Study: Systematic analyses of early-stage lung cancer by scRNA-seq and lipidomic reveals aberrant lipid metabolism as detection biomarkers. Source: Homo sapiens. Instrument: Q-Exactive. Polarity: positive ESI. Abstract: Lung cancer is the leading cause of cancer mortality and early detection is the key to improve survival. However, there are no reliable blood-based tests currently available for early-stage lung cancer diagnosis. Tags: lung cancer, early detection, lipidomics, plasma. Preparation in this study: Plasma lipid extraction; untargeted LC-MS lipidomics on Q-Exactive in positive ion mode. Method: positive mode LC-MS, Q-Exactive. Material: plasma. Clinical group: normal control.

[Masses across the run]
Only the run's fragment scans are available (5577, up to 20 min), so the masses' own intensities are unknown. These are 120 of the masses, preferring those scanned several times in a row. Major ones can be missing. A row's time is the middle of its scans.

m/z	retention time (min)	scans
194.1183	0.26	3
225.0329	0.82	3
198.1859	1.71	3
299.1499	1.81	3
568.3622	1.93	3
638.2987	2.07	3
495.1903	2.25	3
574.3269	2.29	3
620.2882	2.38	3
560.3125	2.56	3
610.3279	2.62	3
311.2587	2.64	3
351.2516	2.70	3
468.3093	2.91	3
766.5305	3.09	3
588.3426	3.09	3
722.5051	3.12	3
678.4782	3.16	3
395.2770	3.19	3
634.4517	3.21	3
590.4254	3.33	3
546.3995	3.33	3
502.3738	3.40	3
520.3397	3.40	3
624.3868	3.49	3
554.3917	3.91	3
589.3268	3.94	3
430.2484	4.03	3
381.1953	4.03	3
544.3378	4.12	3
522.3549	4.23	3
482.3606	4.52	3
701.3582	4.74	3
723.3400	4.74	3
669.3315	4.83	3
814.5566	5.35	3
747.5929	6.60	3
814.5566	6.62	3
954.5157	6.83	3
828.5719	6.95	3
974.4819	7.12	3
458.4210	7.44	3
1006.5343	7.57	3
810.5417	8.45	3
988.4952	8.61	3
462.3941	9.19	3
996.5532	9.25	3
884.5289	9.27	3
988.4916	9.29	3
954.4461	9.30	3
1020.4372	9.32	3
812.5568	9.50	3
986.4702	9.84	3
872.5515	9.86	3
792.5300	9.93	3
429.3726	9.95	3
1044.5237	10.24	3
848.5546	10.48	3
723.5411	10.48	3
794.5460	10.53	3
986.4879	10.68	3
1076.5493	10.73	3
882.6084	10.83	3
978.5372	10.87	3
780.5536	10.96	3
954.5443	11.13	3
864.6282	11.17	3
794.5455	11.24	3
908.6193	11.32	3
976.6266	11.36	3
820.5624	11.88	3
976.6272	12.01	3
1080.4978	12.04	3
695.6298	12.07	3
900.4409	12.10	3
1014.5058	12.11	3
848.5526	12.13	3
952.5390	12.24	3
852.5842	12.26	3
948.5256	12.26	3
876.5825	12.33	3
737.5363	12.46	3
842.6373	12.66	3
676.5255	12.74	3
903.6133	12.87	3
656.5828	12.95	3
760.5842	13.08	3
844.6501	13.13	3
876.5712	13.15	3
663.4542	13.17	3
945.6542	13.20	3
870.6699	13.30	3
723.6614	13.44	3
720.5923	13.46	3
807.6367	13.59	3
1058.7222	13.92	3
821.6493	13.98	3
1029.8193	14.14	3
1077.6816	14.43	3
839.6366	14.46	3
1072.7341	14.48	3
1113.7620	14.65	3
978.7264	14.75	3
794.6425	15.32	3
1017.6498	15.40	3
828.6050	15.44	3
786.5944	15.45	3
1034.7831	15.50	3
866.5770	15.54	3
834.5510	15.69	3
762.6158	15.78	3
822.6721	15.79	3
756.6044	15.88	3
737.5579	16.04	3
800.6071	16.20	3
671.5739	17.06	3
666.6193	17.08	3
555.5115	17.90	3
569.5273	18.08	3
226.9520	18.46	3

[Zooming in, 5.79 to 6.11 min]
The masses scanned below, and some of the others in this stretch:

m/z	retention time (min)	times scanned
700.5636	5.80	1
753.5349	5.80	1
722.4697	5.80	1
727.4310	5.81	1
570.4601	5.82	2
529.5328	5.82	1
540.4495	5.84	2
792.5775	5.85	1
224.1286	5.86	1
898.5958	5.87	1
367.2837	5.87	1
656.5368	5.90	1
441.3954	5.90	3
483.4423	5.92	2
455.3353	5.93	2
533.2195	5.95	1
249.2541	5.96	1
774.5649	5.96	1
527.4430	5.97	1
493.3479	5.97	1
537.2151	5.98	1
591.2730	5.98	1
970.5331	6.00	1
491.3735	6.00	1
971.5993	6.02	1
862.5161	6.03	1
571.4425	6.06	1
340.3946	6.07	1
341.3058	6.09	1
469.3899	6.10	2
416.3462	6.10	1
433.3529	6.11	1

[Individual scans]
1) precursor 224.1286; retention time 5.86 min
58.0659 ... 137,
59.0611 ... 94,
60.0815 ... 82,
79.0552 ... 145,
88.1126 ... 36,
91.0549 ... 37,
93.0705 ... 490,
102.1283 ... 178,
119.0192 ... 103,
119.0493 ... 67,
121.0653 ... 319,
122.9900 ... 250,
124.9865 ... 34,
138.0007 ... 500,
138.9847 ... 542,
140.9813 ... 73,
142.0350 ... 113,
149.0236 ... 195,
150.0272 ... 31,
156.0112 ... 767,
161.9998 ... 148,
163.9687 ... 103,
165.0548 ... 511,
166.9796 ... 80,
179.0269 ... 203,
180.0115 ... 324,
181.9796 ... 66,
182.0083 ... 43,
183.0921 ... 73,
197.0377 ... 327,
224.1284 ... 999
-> Best ion formula, uncertain: C12H18NO3+. Much of the strong signal is not assigned to this ion.

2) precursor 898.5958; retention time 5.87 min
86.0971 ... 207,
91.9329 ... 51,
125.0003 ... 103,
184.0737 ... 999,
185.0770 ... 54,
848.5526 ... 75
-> Probably PC 44:10;O, C52H84NO9P, as [M+H]+. Confidence 0.83.
Annotated peaks:
  125.0003: C2H6O4P+
  86.0971: C5H12N+

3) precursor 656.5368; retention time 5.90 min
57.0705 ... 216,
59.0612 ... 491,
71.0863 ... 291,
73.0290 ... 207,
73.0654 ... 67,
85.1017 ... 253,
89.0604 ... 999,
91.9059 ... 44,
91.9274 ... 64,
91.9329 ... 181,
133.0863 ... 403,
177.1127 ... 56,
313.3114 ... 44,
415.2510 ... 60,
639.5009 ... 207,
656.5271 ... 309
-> Low-mass fragments fit 89.0604 C4H9O2+, 85.1017 C6H13+, 73.0290 C3H5O2+, 71.0863 C5H11+, 59.0612 C2H7N2+, 57.0705 C4H9+. Often a marker: 89.0604 (polyethylene glycol unit); isomers are possible.

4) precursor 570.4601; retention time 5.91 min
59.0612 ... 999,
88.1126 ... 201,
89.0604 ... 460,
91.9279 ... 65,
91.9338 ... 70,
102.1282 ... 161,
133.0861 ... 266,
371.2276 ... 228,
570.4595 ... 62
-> Low-mass fragments fit 102.1282 C6H16N+, 89.0604 C4H9O2+, 88.1126 C5H14N+, 59.0612 C2H7N2+. Often a marker: 89.0604 (polyethylene glycol unit); isomers are possible.

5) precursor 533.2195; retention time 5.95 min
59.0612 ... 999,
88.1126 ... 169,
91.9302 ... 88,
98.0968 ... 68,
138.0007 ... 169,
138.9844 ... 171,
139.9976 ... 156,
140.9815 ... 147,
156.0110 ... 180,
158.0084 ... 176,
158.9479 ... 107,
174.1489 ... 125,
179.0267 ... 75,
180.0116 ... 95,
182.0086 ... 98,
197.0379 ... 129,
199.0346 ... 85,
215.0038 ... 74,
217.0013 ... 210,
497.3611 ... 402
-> Low-mass fragments fit 98.0968 C6H12N+, 88.1126 C5H14N+, 59.0612 C2H7N2+.

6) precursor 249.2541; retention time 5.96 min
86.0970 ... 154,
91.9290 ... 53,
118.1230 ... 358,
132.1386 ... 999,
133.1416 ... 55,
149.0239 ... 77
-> Low-mass fragments fit 132.1386 C7H18NO+, 118.1230 C6H16NO+.

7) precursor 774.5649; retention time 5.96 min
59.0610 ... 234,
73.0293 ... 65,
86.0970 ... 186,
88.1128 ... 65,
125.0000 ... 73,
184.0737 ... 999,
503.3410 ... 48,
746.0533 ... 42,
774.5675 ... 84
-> Probably PC 34:2;O, C42H80NO9P, as [M+H]+. Confidence 0.85.
Annotated peaks:
  774.5675: C42H81NO9P+ precursor
  125.0000: C2H6O4P+
  88.1128: C5H14N+
  86.0970: C5H12N+
  73.0293: C3H5O2+

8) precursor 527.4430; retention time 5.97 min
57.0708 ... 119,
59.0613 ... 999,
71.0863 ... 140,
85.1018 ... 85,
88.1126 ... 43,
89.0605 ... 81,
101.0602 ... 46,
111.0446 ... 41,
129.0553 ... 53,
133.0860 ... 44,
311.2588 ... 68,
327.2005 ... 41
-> Low-mass fragments fit 89.0605 C4H9O2+, 85.1018 C6H13+, 71.0863 C5H11+, 59.0613 C2H7N2+, 57.0708 C4H9+. Candidate ion formulas, none certain: C30H59N2O5+ 0.45.

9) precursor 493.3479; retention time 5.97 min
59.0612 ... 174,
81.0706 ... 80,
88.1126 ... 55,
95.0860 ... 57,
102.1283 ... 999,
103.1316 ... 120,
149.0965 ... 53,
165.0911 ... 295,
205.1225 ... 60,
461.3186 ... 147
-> Ion formula C27H50NaO6+; adduct and structure open. A better scan would help confirm this. Much of the strong signal is not assigned to this ion.

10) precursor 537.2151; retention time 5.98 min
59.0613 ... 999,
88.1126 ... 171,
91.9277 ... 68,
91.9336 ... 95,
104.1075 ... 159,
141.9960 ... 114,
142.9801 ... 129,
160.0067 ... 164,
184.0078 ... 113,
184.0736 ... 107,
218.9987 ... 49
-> Low-mass fragments fit 104.1075 C5H14NO+, 88.1126 C5H14N+, 59.0613 C2H7N2+. Often a marker: 104.1075 (choline); isomers are possible.

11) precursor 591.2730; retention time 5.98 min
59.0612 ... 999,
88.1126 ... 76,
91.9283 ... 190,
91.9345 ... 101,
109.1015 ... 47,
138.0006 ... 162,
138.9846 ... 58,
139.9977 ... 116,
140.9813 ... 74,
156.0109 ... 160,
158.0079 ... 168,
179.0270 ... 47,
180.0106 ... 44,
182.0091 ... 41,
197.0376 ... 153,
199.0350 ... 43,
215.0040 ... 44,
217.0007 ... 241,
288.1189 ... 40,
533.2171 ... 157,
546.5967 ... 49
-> Low-mass fragments fit 88.1126 C5H14N+, 59.0612 C2H7N2+. Candidate ion formulas, none certain: C32H37F2N6OS+ 0.30.

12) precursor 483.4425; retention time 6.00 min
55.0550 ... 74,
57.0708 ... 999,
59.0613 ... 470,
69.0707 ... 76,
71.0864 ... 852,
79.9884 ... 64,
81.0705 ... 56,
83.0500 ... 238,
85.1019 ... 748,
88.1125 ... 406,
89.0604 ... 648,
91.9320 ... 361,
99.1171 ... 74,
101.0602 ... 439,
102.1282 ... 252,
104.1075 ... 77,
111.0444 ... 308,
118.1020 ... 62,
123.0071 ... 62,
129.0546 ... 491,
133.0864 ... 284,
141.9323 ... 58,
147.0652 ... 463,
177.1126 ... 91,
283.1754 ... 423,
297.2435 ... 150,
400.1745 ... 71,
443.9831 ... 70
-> Likely formula C30H58O4 ([M+H]+, ion C30H59O4+). Confidence 0.75.
Annotated peaks:
  297.2435: C18H33O3+ (loss of C12H26O)
  147.0652: C6H11O4+
  129.0546: C6H9O3+
  111.0444: C6H7O2+
  101.0602: C5H9O2+
  99.1171: C7H15+
  85.1019: C6H13+
  83.0500: C5H7O+
  81.0705: C6H9+
  71.0864: C5H11+
  69.0707: C5H9+
  57.0708: C4H9+
  55.0550: C4H7+
Chance of each structure for C30H58O4 [M+H]+:
  bis(10-methylundecyl) hexanedioate, CC(C)CCCCCCCCCOC(=O)CCCCC(=O)OCCCCCCCCCC(C)C 0.07
  didodecyl hexanedioate, CCCCCCCCCCCCOC(=O)CCCCC(=O)OCCCCCCCCCCCC 0.04
  none of these 0.89

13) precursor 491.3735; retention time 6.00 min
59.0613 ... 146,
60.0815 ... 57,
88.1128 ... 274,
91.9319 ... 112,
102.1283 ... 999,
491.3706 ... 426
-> Best ion formula, uncertain: C28H52NaO5+. Another ion of the same compound would help confirm this. Much of the strong signal is not assigned to this ion.

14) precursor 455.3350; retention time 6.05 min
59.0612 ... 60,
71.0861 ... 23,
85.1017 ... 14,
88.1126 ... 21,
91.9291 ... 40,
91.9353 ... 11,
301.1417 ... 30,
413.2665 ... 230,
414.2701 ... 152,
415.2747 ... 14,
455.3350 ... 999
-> Best ion formula, uncertain: C24H48NaO6+. Another ion of the same compound would help confirm this.

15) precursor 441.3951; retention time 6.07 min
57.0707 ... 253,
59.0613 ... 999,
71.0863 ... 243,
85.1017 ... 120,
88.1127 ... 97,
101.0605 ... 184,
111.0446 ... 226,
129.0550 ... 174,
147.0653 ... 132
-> Likely formula C27H52O4 ([M+H]+, ion C27H53O4+). Confidence 0.90. Class: Fatty Acyls.
Annotated peaks:
  147.0653: C6H11O4+
  129.0550: C6H9O3+
  111.0446: C6H7O2+
  101.0605: C5H9O2+
  85.1017: C6H13+
  71.0863: C5H11+
  57.0707: C4H9+
Chance of each structure for C27H52O4 [M+H]+:
  CCCCCCCCCCCCCOC(=O)CCCCC(=O)OCCCCCCCC (in silico) 0.14
  none of these 0.86

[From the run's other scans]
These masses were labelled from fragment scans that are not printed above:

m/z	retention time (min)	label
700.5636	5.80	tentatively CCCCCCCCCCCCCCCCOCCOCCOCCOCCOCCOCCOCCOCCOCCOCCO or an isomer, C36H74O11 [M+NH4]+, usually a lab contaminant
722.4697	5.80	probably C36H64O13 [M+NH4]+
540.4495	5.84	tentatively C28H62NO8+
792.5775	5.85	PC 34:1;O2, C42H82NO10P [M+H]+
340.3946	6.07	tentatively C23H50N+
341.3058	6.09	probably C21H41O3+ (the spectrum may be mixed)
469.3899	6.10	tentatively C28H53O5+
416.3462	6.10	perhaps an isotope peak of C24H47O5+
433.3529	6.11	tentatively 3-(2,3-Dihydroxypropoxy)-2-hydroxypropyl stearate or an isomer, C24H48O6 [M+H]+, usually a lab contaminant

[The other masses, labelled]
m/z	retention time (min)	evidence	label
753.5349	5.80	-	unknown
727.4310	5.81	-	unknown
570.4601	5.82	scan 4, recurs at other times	unknown (perhaps background, or a peak's tail)
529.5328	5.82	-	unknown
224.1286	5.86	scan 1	tentatively C12H18NO3+ (the spectrum may be mixed)
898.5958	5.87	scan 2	likely PC 44:10;O, C52H84NO9P [M+H]+
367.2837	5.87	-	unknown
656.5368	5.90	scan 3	unknown
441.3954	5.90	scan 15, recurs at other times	probably C27H52O4 [M+H]+ (perhaps background, or a peak's tail)
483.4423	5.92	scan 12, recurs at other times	probably C30H58O4 [M+H]+ (perhaps background, or a peak's tail)
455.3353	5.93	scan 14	tentatively C24H48NaO6+
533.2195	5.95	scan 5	unknown
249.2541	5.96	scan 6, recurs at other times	unknown (perhaps background, or a peak's tail)
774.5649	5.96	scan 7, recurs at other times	likely PC 34:2;O, C42H80NO9P [M+H]+ (perhaps background, or a peak's tail)
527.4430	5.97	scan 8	unknown
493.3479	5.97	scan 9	probably C27H50NaO6+ (the spectrum may be mixed)
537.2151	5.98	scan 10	unknown
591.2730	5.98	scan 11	unknown
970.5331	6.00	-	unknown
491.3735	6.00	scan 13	tentatively C28H52NaO5+ (the spectrum may be mixed)
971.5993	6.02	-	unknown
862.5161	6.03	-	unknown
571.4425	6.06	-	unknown